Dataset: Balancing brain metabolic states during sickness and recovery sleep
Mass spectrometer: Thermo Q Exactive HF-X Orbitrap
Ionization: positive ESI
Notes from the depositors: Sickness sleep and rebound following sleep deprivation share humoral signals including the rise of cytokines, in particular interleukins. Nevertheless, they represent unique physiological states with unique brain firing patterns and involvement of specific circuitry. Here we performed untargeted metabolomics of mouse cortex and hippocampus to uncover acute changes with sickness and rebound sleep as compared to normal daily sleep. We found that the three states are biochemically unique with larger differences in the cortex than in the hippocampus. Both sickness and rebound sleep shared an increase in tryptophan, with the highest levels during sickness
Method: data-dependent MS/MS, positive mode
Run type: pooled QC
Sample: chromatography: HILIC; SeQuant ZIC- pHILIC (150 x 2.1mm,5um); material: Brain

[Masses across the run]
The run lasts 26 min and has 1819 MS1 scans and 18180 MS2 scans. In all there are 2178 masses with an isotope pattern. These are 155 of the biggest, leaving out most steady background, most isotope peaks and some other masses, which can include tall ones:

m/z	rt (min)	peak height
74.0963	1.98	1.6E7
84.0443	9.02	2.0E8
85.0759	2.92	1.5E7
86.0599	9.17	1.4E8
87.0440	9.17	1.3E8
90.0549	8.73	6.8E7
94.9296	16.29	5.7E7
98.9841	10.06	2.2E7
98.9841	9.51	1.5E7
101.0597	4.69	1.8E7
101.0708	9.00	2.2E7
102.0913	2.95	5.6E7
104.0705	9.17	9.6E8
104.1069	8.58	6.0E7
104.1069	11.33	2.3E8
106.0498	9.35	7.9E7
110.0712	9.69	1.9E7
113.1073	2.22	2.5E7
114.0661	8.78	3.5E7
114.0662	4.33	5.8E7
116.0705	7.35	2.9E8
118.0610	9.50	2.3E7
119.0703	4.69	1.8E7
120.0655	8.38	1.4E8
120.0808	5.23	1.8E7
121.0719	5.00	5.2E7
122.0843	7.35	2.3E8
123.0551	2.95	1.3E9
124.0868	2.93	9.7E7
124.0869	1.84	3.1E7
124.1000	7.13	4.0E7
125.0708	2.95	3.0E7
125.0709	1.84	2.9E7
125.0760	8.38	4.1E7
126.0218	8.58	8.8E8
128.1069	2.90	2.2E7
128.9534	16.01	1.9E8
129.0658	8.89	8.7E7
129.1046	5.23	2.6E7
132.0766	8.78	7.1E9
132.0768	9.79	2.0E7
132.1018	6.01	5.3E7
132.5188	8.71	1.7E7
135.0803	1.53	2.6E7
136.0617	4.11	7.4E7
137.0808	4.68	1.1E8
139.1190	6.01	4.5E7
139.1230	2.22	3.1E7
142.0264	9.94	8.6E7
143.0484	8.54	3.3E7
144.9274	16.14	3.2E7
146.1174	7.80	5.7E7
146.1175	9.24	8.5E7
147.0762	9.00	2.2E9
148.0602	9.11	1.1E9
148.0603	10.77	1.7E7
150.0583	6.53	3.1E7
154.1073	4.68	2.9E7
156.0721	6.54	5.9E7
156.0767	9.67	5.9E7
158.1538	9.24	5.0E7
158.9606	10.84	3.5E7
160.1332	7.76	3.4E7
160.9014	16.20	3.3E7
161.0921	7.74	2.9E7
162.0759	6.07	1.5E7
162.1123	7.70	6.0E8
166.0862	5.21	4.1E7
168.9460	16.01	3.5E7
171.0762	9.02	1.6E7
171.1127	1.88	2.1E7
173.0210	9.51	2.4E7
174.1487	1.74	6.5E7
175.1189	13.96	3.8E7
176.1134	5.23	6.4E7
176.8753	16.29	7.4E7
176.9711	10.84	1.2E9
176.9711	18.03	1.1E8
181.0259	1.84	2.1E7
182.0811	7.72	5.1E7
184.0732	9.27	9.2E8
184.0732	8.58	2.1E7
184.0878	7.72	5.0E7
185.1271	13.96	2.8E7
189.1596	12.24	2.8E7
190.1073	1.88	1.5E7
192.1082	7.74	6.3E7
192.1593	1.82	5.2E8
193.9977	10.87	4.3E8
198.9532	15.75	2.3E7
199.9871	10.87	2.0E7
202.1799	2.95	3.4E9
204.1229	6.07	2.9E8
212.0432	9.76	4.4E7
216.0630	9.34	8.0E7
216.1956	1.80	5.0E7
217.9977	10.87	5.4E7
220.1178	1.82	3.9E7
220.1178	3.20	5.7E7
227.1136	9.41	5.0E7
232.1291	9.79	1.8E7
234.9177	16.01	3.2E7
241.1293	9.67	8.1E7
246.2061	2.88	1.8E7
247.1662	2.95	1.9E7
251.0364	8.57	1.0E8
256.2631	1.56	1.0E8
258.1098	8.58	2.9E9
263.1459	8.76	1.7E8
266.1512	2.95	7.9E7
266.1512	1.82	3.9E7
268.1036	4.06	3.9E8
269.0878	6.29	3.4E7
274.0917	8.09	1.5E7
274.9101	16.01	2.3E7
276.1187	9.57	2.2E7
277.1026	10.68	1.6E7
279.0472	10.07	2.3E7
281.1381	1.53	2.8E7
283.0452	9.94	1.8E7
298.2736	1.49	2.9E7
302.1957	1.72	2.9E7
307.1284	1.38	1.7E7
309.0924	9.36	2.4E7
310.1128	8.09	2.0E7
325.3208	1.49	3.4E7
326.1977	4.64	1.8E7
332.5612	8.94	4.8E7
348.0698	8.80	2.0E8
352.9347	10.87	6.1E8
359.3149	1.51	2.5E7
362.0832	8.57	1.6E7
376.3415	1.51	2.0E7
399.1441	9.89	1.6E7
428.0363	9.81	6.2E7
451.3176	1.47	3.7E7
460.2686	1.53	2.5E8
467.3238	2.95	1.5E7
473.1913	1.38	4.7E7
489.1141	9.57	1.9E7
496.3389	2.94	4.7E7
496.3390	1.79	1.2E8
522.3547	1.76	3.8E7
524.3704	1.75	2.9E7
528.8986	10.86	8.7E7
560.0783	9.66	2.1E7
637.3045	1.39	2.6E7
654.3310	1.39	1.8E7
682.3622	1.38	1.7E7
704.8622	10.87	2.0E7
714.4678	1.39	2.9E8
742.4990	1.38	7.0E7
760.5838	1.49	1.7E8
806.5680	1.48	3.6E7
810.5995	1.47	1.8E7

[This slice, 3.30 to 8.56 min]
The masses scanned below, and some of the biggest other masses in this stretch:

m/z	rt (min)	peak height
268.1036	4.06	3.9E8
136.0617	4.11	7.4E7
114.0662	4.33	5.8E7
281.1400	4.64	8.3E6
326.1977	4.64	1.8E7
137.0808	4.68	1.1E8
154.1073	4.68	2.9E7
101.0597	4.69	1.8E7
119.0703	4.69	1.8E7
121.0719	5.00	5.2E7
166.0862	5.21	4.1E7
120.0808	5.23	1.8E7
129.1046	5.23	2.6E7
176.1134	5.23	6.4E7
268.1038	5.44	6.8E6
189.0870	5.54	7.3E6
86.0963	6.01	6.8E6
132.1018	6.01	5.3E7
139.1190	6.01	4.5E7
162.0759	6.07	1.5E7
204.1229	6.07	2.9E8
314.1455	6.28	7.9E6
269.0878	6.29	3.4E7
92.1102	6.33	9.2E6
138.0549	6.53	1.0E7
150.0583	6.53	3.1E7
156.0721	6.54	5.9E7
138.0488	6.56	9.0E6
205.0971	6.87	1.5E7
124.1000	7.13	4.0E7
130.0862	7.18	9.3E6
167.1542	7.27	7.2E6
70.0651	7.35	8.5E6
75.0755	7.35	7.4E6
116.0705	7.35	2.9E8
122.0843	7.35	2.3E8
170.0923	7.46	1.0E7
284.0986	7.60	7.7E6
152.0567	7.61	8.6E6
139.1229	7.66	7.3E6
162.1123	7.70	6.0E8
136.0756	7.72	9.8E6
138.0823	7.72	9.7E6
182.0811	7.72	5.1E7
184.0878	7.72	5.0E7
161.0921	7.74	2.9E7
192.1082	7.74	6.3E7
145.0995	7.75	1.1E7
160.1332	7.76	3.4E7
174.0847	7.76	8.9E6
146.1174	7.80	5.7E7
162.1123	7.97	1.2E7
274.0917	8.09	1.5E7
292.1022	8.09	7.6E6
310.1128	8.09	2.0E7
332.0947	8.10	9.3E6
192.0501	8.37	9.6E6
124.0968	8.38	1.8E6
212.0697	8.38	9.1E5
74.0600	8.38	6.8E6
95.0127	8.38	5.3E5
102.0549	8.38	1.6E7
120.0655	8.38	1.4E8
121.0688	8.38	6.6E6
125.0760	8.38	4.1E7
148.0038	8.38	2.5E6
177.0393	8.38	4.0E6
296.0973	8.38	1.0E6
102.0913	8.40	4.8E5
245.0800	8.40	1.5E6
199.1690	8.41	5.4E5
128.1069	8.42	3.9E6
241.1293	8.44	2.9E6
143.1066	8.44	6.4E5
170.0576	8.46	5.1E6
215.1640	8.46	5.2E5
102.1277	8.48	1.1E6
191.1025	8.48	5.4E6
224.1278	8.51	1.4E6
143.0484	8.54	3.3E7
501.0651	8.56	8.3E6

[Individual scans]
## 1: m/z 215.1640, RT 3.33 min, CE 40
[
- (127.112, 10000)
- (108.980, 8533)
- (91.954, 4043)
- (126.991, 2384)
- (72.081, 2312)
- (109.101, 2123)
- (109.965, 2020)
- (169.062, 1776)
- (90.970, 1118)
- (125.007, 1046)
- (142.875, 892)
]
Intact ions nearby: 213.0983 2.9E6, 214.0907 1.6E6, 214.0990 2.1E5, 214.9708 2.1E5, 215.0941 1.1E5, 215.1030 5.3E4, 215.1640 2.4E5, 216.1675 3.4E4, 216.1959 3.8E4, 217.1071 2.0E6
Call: Best ion formula, uncertain: C12H23O3+. The spectrum may be mixed.

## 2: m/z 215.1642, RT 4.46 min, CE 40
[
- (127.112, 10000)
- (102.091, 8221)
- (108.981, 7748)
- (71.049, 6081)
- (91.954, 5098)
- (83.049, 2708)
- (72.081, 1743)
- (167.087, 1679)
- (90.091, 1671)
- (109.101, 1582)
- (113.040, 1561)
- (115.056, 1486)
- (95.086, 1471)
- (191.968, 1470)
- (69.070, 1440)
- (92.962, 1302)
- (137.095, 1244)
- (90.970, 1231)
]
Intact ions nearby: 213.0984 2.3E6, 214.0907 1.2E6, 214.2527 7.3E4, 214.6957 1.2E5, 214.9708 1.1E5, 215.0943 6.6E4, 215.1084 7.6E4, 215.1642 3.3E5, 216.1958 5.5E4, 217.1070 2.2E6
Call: Best ion formula, uncertain: C12H23O3+. The spectrum may be mixed.

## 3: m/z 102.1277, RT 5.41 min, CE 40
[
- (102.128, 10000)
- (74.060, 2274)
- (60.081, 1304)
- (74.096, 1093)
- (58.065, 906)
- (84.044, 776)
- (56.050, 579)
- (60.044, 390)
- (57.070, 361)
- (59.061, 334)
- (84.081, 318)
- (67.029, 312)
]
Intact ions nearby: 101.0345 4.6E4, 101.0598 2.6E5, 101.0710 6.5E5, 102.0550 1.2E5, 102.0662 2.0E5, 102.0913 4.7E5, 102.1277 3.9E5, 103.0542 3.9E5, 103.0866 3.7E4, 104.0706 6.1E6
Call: Composition C6H16N+; not identified further. The spectrum may be mixed.

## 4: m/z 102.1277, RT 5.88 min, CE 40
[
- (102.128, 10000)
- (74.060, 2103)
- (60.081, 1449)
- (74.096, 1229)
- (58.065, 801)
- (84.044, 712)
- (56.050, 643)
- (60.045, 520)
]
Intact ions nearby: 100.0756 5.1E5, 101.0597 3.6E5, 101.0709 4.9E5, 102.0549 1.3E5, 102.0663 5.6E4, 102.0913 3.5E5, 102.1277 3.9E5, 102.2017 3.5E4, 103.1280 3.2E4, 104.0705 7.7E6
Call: Composition C6H16N+; not identified further. This scan alone may not settle the call. The spectrum may be mixed.

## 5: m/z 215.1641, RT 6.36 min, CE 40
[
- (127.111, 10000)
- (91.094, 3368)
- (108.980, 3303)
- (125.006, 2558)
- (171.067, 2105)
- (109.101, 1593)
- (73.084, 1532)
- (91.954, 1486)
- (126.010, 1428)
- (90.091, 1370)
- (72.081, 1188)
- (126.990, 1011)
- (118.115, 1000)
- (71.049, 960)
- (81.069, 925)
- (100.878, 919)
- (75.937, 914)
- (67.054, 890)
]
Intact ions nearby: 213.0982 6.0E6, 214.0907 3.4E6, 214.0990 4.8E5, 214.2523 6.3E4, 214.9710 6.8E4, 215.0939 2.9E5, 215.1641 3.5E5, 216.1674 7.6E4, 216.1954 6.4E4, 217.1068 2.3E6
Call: Best ion formula, uncertain: C12H23O3+. The call may need more than this one scan. The spectrum may be mixed.

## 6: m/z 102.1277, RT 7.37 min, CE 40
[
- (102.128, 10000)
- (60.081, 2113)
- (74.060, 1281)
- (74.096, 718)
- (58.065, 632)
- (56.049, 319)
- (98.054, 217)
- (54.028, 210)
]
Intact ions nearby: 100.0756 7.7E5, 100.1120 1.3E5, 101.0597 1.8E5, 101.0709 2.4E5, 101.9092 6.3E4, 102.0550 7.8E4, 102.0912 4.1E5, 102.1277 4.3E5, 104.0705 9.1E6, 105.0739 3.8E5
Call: Composition C6H16N+; not identified further. Confidence 1.00. Likely class: Organonitrogen compounds. Possibly formed in the source.
Peaks: m/z 58.065 C3H8N+ loss of C3H8; m/z 60.081 C3H10N+ loss of C3H6; m/z 74.096 C4H12N+ loss of C2H4; m/z 102.128 C6H16N+ precursor

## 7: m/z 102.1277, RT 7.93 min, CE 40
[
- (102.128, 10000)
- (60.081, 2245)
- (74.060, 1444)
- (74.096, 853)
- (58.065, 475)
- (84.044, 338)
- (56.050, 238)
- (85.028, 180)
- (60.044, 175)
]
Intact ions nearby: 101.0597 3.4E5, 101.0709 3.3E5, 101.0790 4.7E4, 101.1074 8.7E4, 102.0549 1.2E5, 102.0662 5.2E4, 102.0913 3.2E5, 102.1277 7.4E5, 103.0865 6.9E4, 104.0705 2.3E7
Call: Composition C6H16N+; not identified further. Confidence 1.00. Likely class: Organonitrogen compounds.
Peaks: m/z 58.065 C3H8N+ loss of C3H8; m/z 60.081 C3H10N+ loss of C3H6; m/z 74.096 C4H12N+ loss of C2H4; m/z 102.128 C6H16N+ precursor

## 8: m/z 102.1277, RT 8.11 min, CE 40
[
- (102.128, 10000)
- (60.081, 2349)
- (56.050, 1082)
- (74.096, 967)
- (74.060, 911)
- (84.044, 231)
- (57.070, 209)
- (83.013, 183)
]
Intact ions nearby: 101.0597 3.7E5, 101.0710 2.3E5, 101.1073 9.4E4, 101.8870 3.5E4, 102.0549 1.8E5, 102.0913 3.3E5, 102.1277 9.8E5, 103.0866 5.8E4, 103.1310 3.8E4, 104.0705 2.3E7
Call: Composition C6H16N+; not identified further. Confidence 1.00. Likely class: Organonitrogen compounds.
Peaks: m/z 57.070 C4H9+ loss of C2H7N; m/z 60.081 C3H10N+ loss of C3H6; m/z 74.096 C4H12N+ loss of C2H4; m/z 102.128 C6H16N+ precursor

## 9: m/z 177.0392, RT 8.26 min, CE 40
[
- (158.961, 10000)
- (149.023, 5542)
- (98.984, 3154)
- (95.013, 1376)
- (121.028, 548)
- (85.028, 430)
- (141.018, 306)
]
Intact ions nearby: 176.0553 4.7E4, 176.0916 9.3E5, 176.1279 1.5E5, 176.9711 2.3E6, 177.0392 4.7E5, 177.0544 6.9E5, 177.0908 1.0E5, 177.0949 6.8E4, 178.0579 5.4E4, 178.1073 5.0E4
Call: Composition C6H9O6+; not identified further. Much of the strong signal is not assigned to this ion. The spectrum may be mixed.

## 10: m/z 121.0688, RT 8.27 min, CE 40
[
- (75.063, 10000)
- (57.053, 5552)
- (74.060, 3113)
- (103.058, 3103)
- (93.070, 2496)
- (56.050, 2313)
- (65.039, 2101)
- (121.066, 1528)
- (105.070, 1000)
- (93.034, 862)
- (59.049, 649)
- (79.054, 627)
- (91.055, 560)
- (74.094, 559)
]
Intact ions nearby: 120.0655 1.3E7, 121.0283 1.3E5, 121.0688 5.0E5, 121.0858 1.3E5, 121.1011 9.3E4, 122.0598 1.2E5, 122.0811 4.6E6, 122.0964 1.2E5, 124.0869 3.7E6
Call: Composition C4H10NO3+; not identified further. What was isolated is the M+1 isotope of that ion.

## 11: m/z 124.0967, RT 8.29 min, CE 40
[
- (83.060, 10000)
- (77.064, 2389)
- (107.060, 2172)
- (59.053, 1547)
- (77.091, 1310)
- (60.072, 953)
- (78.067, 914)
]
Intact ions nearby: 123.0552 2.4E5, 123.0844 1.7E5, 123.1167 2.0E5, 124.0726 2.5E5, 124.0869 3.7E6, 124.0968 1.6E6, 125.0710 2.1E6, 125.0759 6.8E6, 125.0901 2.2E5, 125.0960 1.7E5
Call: Unassigned. The spectrum may be mixed.

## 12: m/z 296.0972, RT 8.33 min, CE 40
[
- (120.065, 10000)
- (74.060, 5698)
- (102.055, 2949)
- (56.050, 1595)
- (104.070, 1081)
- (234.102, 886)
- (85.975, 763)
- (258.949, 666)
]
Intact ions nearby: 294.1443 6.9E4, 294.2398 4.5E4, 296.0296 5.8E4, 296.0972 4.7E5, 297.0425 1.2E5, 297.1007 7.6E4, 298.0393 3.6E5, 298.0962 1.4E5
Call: Best ion formula, uncertain: C10H18NO9+. Confidence 0.67.
Peaks: m/z 56.050 C3H6N+; m/z 74.060 C3H8NO+; m/z 102.055 C4H8NO2+ loss of C6H10O7; m/z 104.070 C4H10NO2+ loss of C6H8O7; m/z 120.065 C4H10NO3+ loss of C6H8O6

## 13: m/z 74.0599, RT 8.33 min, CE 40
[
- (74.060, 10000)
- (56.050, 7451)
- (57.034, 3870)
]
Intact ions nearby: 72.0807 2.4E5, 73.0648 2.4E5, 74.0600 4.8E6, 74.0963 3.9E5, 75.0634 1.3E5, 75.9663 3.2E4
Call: Ion C3H8NO+, likely [M+H]+ of C3H7NO; structure open. Confidence 0.89.
Chance of each structure for C3H7NO [M+H]+: Aminoacetone, CC(=O)CN, p=11%; Propanamide, CCC(N)=O, p=9%; 2-aminoprop-2-en-1-ol, C=C(N)CO, p=3%; something else, p=77%
Peaks: m/z 56.050 C3H6N+ loss of H2O; m/z 57.034 C3H5O+ loss of NH3; m/z 74.060 C3H8NO+ precursor

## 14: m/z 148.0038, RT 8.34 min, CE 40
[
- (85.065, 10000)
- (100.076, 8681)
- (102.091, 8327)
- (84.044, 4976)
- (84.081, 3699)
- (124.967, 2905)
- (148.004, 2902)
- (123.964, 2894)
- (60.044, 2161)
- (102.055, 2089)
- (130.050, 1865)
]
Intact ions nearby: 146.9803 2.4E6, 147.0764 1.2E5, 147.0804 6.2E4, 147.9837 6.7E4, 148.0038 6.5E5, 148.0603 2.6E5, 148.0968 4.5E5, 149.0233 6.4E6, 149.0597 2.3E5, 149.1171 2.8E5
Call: Composition C2H7NNaO3S+; not identified further. This ion alone may not settle the call. Much of the strong signal is not assigned to this ion. The spectrum may be mixed.

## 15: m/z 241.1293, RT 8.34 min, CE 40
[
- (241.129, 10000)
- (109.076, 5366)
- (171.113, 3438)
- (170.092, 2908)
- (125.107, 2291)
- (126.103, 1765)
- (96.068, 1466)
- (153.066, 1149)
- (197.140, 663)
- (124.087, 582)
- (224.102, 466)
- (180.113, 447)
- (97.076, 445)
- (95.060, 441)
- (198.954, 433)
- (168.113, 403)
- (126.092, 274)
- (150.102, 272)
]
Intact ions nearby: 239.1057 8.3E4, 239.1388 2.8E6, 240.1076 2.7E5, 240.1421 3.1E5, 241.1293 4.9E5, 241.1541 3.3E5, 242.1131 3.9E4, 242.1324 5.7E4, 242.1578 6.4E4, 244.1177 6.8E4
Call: [M+H]+ of C10H16N4O3. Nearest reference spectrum Anserine, Cn1cncc1CC(NC(=O)CCN)C(=O)O; the fit is partial, so an isomer is as likely.
Peaks: m/z 95.060 C5H7N2+ loss of C5H10N2O3; m/z 97.076 C5H9N2+ loss of C5H8N2O3; m/z 109.076 C6H9N2+ loss of C4H8N2O3; m/z 124.087 C6H10N3+ loss of C4H7NO3; m/z 126.103 C6H12N3+ loss of C4H5NO3; m/z 150.102 C8H12N3+ loss of C2H5NO3; m/z 153.066 C7H9N2O2+ loss of C3H8N2O; m/z 168.113 C8H14N3O+ loss of C2H3NO2; m/z 170.092 C7H12N3O2+ loss of C3H5NO; m/z 180.113 C9H14N3O+ loss of CH3NO2; m/z 197.140 C9H17N4O+ loss of CO2; m/z 224.102 C10H14N3O3+ loss of NH3; m/z 241.129 C10H17N4O3+ precursor

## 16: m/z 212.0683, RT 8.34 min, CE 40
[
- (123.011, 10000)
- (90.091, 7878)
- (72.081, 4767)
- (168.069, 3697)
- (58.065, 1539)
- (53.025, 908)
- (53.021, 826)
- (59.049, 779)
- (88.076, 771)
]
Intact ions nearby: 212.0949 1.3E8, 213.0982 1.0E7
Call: Low-mass fragments fit 90.091 C4H12NO+, 88.076 C4H10NO+, 72.081 C4H10N+, 59.049 C3H7O+, 58.065 C3H8N+. The spectrum may be mixed.

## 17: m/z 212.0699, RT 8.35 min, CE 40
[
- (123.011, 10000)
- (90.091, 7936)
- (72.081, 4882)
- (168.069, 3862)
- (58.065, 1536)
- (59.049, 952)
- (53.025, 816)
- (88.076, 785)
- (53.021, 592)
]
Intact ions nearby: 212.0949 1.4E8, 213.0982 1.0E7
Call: Low-mass fragments fit 90.091 C4H12NO+, 88.076 C4H10NO+, 72.081 C4H10N+, 59.049 C3H7O+, 58.065 C3H8N+. The spectrum may be mixed.

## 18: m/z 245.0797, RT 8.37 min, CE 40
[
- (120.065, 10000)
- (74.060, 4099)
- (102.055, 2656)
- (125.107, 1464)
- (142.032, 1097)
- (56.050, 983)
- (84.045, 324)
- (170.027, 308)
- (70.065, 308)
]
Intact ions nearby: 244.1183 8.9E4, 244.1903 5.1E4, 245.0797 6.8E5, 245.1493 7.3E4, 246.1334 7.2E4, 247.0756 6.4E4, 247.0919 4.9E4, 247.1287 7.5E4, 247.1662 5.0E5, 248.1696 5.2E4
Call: Composition C10H14KN4O+; not identified further. This ion alone may not settle the call. Much of the strong signal is not assigned to this ion.

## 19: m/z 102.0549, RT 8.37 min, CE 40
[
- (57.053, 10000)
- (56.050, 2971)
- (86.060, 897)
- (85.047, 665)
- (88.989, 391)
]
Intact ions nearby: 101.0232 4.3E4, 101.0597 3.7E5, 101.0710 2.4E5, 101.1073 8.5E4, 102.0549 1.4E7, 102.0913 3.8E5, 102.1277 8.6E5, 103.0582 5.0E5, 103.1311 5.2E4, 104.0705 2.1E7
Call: Ion C4H8NO2+, likely [M+H]+ of C4H7NO2; structure open. Much of the strong signal is not assigned to this ion.

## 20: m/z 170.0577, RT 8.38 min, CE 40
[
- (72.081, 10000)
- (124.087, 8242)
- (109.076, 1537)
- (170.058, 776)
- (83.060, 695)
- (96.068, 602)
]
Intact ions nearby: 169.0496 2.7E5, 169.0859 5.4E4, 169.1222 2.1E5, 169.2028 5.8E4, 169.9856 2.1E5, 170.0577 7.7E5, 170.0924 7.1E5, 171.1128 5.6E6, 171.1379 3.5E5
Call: [M+K]+ of C6H13NO2; probably 4-(2-Hydroxyethyl)morpholine, OCCN1CCOCC1 or a near isomer. This ion alone may not settle the call. Confidence 0.72. The spectrum may be mixed.
Peaks: m/z 72.081 C4H10N+ loss of C2H3KO2; m/z 170.058 C6H13KNO2+ precursor

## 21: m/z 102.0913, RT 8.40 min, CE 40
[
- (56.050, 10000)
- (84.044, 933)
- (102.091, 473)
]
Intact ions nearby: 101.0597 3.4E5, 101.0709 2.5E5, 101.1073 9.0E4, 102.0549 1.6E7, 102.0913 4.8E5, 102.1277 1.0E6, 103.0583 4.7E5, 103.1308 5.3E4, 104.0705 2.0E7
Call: Composition C5H12NO+; not identified further. Confidence 1.00.
Peaks: m/z 56.050 C3H6N+ loss of C2H6O; m/z 102.091 C5H12NO+ precursor

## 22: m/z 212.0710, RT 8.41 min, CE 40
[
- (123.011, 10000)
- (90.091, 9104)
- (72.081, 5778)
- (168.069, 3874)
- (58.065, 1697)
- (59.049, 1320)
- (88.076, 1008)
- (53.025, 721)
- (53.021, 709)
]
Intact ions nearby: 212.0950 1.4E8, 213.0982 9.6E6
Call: Low-mass fragments fit 90.091 C4H12NO+, 88.076 C4H10NO+, 72.081 C4H10N+, 59.049 C3H7O+, 58.065 C3H8N+. The spectrum may be mixed.

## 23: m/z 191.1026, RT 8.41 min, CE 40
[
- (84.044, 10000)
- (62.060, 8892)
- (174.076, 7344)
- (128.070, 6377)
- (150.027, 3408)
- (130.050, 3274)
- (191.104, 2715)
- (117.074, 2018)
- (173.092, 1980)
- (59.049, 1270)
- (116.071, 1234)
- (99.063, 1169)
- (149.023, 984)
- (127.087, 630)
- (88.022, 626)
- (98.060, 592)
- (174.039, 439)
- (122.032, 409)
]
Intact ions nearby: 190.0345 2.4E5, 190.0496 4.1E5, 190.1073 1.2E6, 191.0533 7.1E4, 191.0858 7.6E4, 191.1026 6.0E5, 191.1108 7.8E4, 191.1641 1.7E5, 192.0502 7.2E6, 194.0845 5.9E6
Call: [M+H]+ of C7H14N2O4; best candidate, uncertain: n5-(2-hydroxyethyl)-l-glutamine, NC(CCC(=O)NCCO)C(=O)O. Confidence 0.62. Likely class: Carboxylic acids and derivatives.
Chance of each structure for C7H14N2O4 [M+H]+: n5-(2-hydroxyethyl)-l-glutamine, NC(CCC(=O)NCCO)C(=O)O, p=62%; 2-amino-5-(2-aminoethoxy)-5-oxopentanoic acid, NCCOC(=O)CCC(N)C(=O)O, p=12%; something else, p=26%
Peaks: m/z 59.049 C3H7O+ loss of C4H8N2O3; m/z 62.060 C2H8NO+ loss of C5H7NO3; m/z 84.044 C4H6NO+ loss of C3H9NO3; m/z 98.060 C5H8NO+ loss of C2H7NO3; m/z 116.071 C5H10NO2+ loss of C2H5NO2; m/z 127.087 C6H11N2O+ loss of CH2O2 + H2O; m/z 128.070 C6H10NO2+ loss of CH5NO2; m/z 130.050 C5H8NO3+ loss of C2H7NO; m/z 173.092 C7H13N2O3+ loss of H2O; m/z 174.076 C7H12NO4+ loss of NH3; m/z 191.104 C7H15N2O4+ precursor

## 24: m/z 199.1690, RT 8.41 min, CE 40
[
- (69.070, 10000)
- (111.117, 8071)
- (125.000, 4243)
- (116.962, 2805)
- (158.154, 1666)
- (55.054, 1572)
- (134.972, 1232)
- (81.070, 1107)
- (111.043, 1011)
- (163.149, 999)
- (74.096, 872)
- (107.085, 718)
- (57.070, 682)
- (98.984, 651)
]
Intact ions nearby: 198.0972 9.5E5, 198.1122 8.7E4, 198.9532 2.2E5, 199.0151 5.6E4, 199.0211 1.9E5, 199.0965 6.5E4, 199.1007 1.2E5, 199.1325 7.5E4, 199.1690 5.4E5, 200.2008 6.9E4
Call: Ion C12H23O2+, likely [M+H]+ of C12H22O2; structure open. Confidence 0.83. The spectrum may be mixed.
Peaks: m/z 55.054 C4H7+ loss of C8H16O2; m/z 57.070 C4H9+ loss of C8H14O2; m/z 69.070 C5H9+ loss of C7H14O2; m/z 81.070 C6H9+ loss of C6H14O2; m/z 107.085 C8H11+; m/z 111.117 C8H15+ loss of C4H8O2; m/z 163.149 C12H19+ loss of 2 H2O

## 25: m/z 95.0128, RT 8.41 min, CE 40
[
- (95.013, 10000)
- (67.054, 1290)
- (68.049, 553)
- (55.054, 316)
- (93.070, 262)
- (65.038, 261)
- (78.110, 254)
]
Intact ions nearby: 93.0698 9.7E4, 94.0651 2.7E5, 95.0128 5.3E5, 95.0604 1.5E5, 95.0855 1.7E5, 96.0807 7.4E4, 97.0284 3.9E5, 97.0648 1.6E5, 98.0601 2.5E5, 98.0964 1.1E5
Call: Best ion formula, uncertain: C5H3O2+. Possibly formed in the source.

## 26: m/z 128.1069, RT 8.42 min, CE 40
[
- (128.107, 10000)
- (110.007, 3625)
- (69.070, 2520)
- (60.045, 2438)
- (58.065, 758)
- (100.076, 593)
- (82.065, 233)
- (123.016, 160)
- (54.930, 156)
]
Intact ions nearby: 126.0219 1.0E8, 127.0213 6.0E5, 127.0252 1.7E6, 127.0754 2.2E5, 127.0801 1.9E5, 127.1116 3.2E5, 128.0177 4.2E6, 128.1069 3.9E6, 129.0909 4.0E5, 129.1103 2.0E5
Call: Composition C7H14NO+; not identified further. Confidence 1.00. The spectrum may be mixed.
Chance of each structure for C7H13NO [M+H]+: N-cyclopentylacetamide, CC(=O)NC1CCCC1, p=16%; 2,4,4-trimethyl-5,6-dihydro-1,3-oxazine, CC1=NC(C)(C)CCO1, p=4%; something else, p=80%
Peaks: m/z 58.065 C3H8N+ loss of C4H6O; m/z 60.045 C2H6NO+ loss of C5H8; m/z 69.070 C5H9+ loss of C2H5NO; m/z 82.065 C5H8N+ loss of C2H6O; m/z 100.076 C5H10NO+ loss of C2H4; m/z 128.107 C7H14NO+ precursor

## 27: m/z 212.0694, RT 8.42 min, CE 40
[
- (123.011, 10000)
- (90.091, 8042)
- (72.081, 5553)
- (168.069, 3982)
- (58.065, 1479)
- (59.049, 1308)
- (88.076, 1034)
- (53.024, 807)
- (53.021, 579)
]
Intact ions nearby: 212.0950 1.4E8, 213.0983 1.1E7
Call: Low-mass fragments fit 90.091 C4H12NO+, 88.076 C4H10NO+, 72.081 C4H10N+, 59.049 C3H7O+, 58.065 C3H8N+. Candidate ion formulas, none certain: C5H14N3O4S+ 0.14. The spectrum may be mixed.

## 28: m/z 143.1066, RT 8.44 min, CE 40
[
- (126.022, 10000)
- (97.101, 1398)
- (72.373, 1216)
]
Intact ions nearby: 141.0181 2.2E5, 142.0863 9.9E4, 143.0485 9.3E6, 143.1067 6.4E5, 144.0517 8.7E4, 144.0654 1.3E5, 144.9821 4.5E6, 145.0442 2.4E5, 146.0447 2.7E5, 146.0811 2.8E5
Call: Composition C8H15O2+; not identified further. This scan alone may not settle the call. Much of the strong signal is not assigned to this ion. The spectrum may be mixed.

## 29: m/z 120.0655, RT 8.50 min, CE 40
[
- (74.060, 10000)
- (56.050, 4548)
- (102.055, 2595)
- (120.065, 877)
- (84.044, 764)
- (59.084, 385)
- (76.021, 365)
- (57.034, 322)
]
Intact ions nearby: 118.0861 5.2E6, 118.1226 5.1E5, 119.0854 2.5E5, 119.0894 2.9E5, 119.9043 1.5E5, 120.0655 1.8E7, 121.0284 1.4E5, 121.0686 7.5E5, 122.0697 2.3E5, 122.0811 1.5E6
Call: Ion C4H10NO3+, likely [M+H]+ of C4H9NO3; structure open. Confidence 1.00. Likely class: Carboxylic acids and derivatives.
Chance of each structure for C4H9NO3 [M+H]+: threonine, CC(O)C(N)C(=O)O, p=12%; something else, p=88%
Peaks: m/z 56.050 C3H6N+ loss of CH2O2 + H2O; m/z 74.060 C3H8NO+ loss of CH2O2; m/z 84.044 C4H6NO+ loss of 2 H2O; m/z 102.055 C4H8NO2+ loss of H2O; m/z 120.065 C4H10NO3+ precursor

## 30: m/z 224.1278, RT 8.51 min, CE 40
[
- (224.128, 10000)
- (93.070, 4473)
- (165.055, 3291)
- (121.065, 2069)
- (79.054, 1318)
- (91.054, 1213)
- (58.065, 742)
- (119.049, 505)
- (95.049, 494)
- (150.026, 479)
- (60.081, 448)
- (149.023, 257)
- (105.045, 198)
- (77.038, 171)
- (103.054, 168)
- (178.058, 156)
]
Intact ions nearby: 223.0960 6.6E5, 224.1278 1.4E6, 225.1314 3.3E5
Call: Composition C12H18NO3+; not identified further. Confidence 1.00.
Chance of each structure for C12H18NO3 [M]+: tyrosine betaine, C[N+](C)(C)C(Cc1ccc(O)cc1)C(=O)O, p=10%; C[N+](C)(C)CC(OC(=O)O)c1ccccc1 (in silico), p=5%; something else, p=85%
Peaks: m/z 58.065 C3H8N+ loss of C9H10O3; m/z 60.081 C3H10N+ loss of C9H8O3; m/z 79.054 C6H7+ loss of C6H11NO3; m/z 91.054 C7H7+ loss of C5H11NO3; m/z 93.070 C7H9+ loss of C5H9NO3; m/z 95.049 C6H7O+ loss of C6H11NO2; m/z 119.049 C8H7O+ loss of C4H11NO2; m/z 121.065 C8H9O+ loss of C4H9NO2; m/z 165.055 C9H9O3+ loss of C3H9N; m/z 224.128 C12H18NO3+ precursor

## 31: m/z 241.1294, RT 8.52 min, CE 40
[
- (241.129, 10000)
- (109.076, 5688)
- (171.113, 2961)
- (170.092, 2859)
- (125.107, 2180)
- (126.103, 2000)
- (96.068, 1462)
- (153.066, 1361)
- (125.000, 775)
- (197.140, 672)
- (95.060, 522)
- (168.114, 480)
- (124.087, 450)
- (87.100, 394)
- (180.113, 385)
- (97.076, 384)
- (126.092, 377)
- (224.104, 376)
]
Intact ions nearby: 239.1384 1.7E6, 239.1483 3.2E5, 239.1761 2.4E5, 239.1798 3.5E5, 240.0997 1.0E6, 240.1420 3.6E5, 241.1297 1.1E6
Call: [M+H]+ of C10H16N4O3. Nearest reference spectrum Anserine, Cn1cncc1CC(NC(=O)CCN)C(=O)O; the fit is partial, so an isomer is as likely. (Peptidomimetics).
Peaks: m/z 95.060 C5H7N2+ loss of C5H10N2O3; m/z 97.076 C5H9N2+ loss of C5H8N2O3; m/z 109.076 C6H9N2+ loss of C4H8N2O3; m/z 124.087 C6H10N3+ loss of C4H7NO3; m/z 126.103 C6H12N3+ loss of C4H5NO3; m/z 153.066 C7H9N2O2+ loss of C3H8N2O; m/z 168.114 C8H14N3O+ loss of C2H3NO2; m/z 170.092 C7H12N3O2+ loss of C3H5NO; m/z 180.113 C9H14N3O+ loss of CH3NO2; m/z 197.140 C9H17N4O+ loss of CO2; m/z 224.104 C10H14N3O3+ loss of NH3; m/z 241.129 C10H17N4O3+ precursor

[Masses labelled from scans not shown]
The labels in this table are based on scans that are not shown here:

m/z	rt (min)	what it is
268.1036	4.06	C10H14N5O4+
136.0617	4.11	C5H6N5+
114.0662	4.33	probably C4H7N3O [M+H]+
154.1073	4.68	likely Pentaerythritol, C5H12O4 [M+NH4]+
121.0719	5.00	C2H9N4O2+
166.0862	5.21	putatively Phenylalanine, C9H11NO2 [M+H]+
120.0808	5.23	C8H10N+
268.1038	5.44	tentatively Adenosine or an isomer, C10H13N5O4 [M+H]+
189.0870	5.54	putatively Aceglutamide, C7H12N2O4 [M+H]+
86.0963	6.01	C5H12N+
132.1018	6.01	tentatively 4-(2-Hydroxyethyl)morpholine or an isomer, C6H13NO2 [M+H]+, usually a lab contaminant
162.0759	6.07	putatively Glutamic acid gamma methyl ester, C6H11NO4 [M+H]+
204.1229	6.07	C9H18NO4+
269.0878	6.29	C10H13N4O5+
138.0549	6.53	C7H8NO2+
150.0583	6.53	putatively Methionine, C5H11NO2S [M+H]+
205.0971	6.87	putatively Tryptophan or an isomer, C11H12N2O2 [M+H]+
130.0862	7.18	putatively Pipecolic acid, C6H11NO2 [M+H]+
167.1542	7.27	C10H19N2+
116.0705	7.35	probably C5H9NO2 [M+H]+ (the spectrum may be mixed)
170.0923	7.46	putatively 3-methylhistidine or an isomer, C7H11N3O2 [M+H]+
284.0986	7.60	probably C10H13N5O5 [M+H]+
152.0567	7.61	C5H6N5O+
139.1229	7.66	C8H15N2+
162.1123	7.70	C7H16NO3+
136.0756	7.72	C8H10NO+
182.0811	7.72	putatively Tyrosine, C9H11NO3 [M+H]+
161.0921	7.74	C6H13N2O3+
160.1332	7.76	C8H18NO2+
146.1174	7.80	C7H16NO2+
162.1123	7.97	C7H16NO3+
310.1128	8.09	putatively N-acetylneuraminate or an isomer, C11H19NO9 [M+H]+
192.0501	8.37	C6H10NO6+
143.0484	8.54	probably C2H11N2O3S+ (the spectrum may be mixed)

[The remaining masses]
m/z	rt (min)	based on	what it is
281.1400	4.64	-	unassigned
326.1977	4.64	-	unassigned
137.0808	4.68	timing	probably [M+H]+ of the molecule that gives 154.1073 (likely Pentaerythritol)
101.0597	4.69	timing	probably [M+H-2H2O]+ of the molecule that gives 154.1073 (likely Pentaerythritol)
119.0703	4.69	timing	probably [M+H-H2O]+ of the molecule that gives 154.1073 (likely Pentaerythritol)
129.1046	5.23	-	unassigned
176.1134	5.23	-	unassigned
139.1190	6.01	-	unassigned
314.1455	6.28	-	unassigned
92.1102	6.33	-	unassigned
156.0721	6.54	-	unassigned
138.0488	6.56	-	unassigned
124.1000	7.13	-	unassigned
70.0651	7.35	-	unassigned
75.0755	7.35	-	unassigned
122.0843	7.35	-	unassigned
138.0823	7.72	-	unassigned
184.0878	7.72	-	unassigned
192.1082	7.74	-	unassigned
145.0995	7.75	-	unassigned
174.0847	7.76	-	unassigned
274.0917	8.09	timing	probably [M+H-2H2O]+ of the molecule that gives 310.1128 (putatively N-acetylneuraminate or an isomer)
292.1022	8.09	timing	probably [M+H-H2O]+ of the molecule that gives 310.1128 (putatively N-acetylneuraminate or an isomer)
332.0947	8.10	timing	probably [M+Na]+ of the molecule that gives 310.1128 (putatively N-acetylneuraminate or an isomer)
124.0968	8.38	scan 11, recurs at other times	unassigned (perhaps background, or a peak's tail)
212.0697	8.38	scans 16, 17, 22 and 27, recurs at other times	unassigned (perhaps background, or a peak's tail)
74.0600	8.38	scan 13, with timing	C3H8NO+, probably an in-source fragment of the molecule that gives 120.0655 (C4H9NO3)
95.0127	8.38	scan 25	tentatively C5H3O2+
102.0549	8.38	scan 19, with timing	probably [M+H-H2O]+ of the molecule that gives 120.0655 (C4H9NO3)
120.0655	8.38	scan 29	probably C4H9NO3 [M+H]+
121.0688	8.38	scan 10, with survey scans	probably an isotope peak of 120.0655
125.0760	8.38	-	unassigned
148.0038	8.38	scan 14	probably C2H7NNaO3S+ (the spectrum may be mixed)
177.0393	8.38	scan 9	probably C6H9O6+ (the spectrum may be mixed)
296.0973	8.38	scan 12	tentatively C10H18NO9+
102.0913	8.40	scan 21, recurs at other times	C5H12NO+ (perhaps background, or a peak's tail)
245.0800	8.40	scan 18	probably C10H14KN4O+ (the spectrum may be mixed)
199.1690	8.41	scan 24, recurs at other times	probably C12H22O2 [M+H]+ (the spectrum may be mixed) (perhaps background, or a peak's tail)
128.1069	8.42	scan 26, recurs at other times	C7H14NO+ (the spectrum may be mixed) (perhaps background, or a peak's tail)
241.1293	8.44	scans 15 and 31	tentatively Anserine or an isomer, C10H16N4O3 [M+H]+
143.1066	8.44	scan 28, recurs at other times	probably C8H15O2+ (the spectrum may be mixed) (perhaps background, or a peak's tail)
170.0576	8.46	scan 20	likely 4-(2-Hydroxyethyl)morpholine or an isomer, C6H13NO2 [M+K]+ (the spectrum may be mixed), usually a lab contaminant
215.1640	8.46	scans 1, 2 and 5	tentatively C12H23O3+ (the spectrum may be mixed)
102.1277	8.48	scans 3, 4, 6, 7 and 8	probably C6H16N+ (the spectrum may be mixed)
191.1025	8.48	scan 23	tentatively n5-(2-hydroxyethyl)-l-glutamine, C7H14N2O4 [M+H]+
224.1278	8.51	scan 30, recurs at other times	C12H18NO3+ (perhaps background, or a peak's tail)
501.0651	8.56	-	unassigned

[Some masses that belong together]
- At 4.68 min, 4 masses probably come from one molecule, likely Pentaerythritol (C5H12O4): 154.1073 [M+NH4]+, 137.0808 [M+H]+, 119.0703 [M+H-H2O]+ and 101.0597 [M+H-2H2O]+.
- At 8.09 min, 4 masses probably come from one molecule, putatively N-acetylneuraminate or an isomer (C11H19NO9): 310.1128 [M+H]+, 332.0947 [M+Na]+, 292.1022 [M+H-H2O]+ and 274.0917 [M+H-2H2O]+.
- At 8.38 min, 3 masses probably come from one molecule, C4H9NO3: 120.0655 [M+H]+, 102.0549 [M+H-H2O]+ and 74.0600 fragment.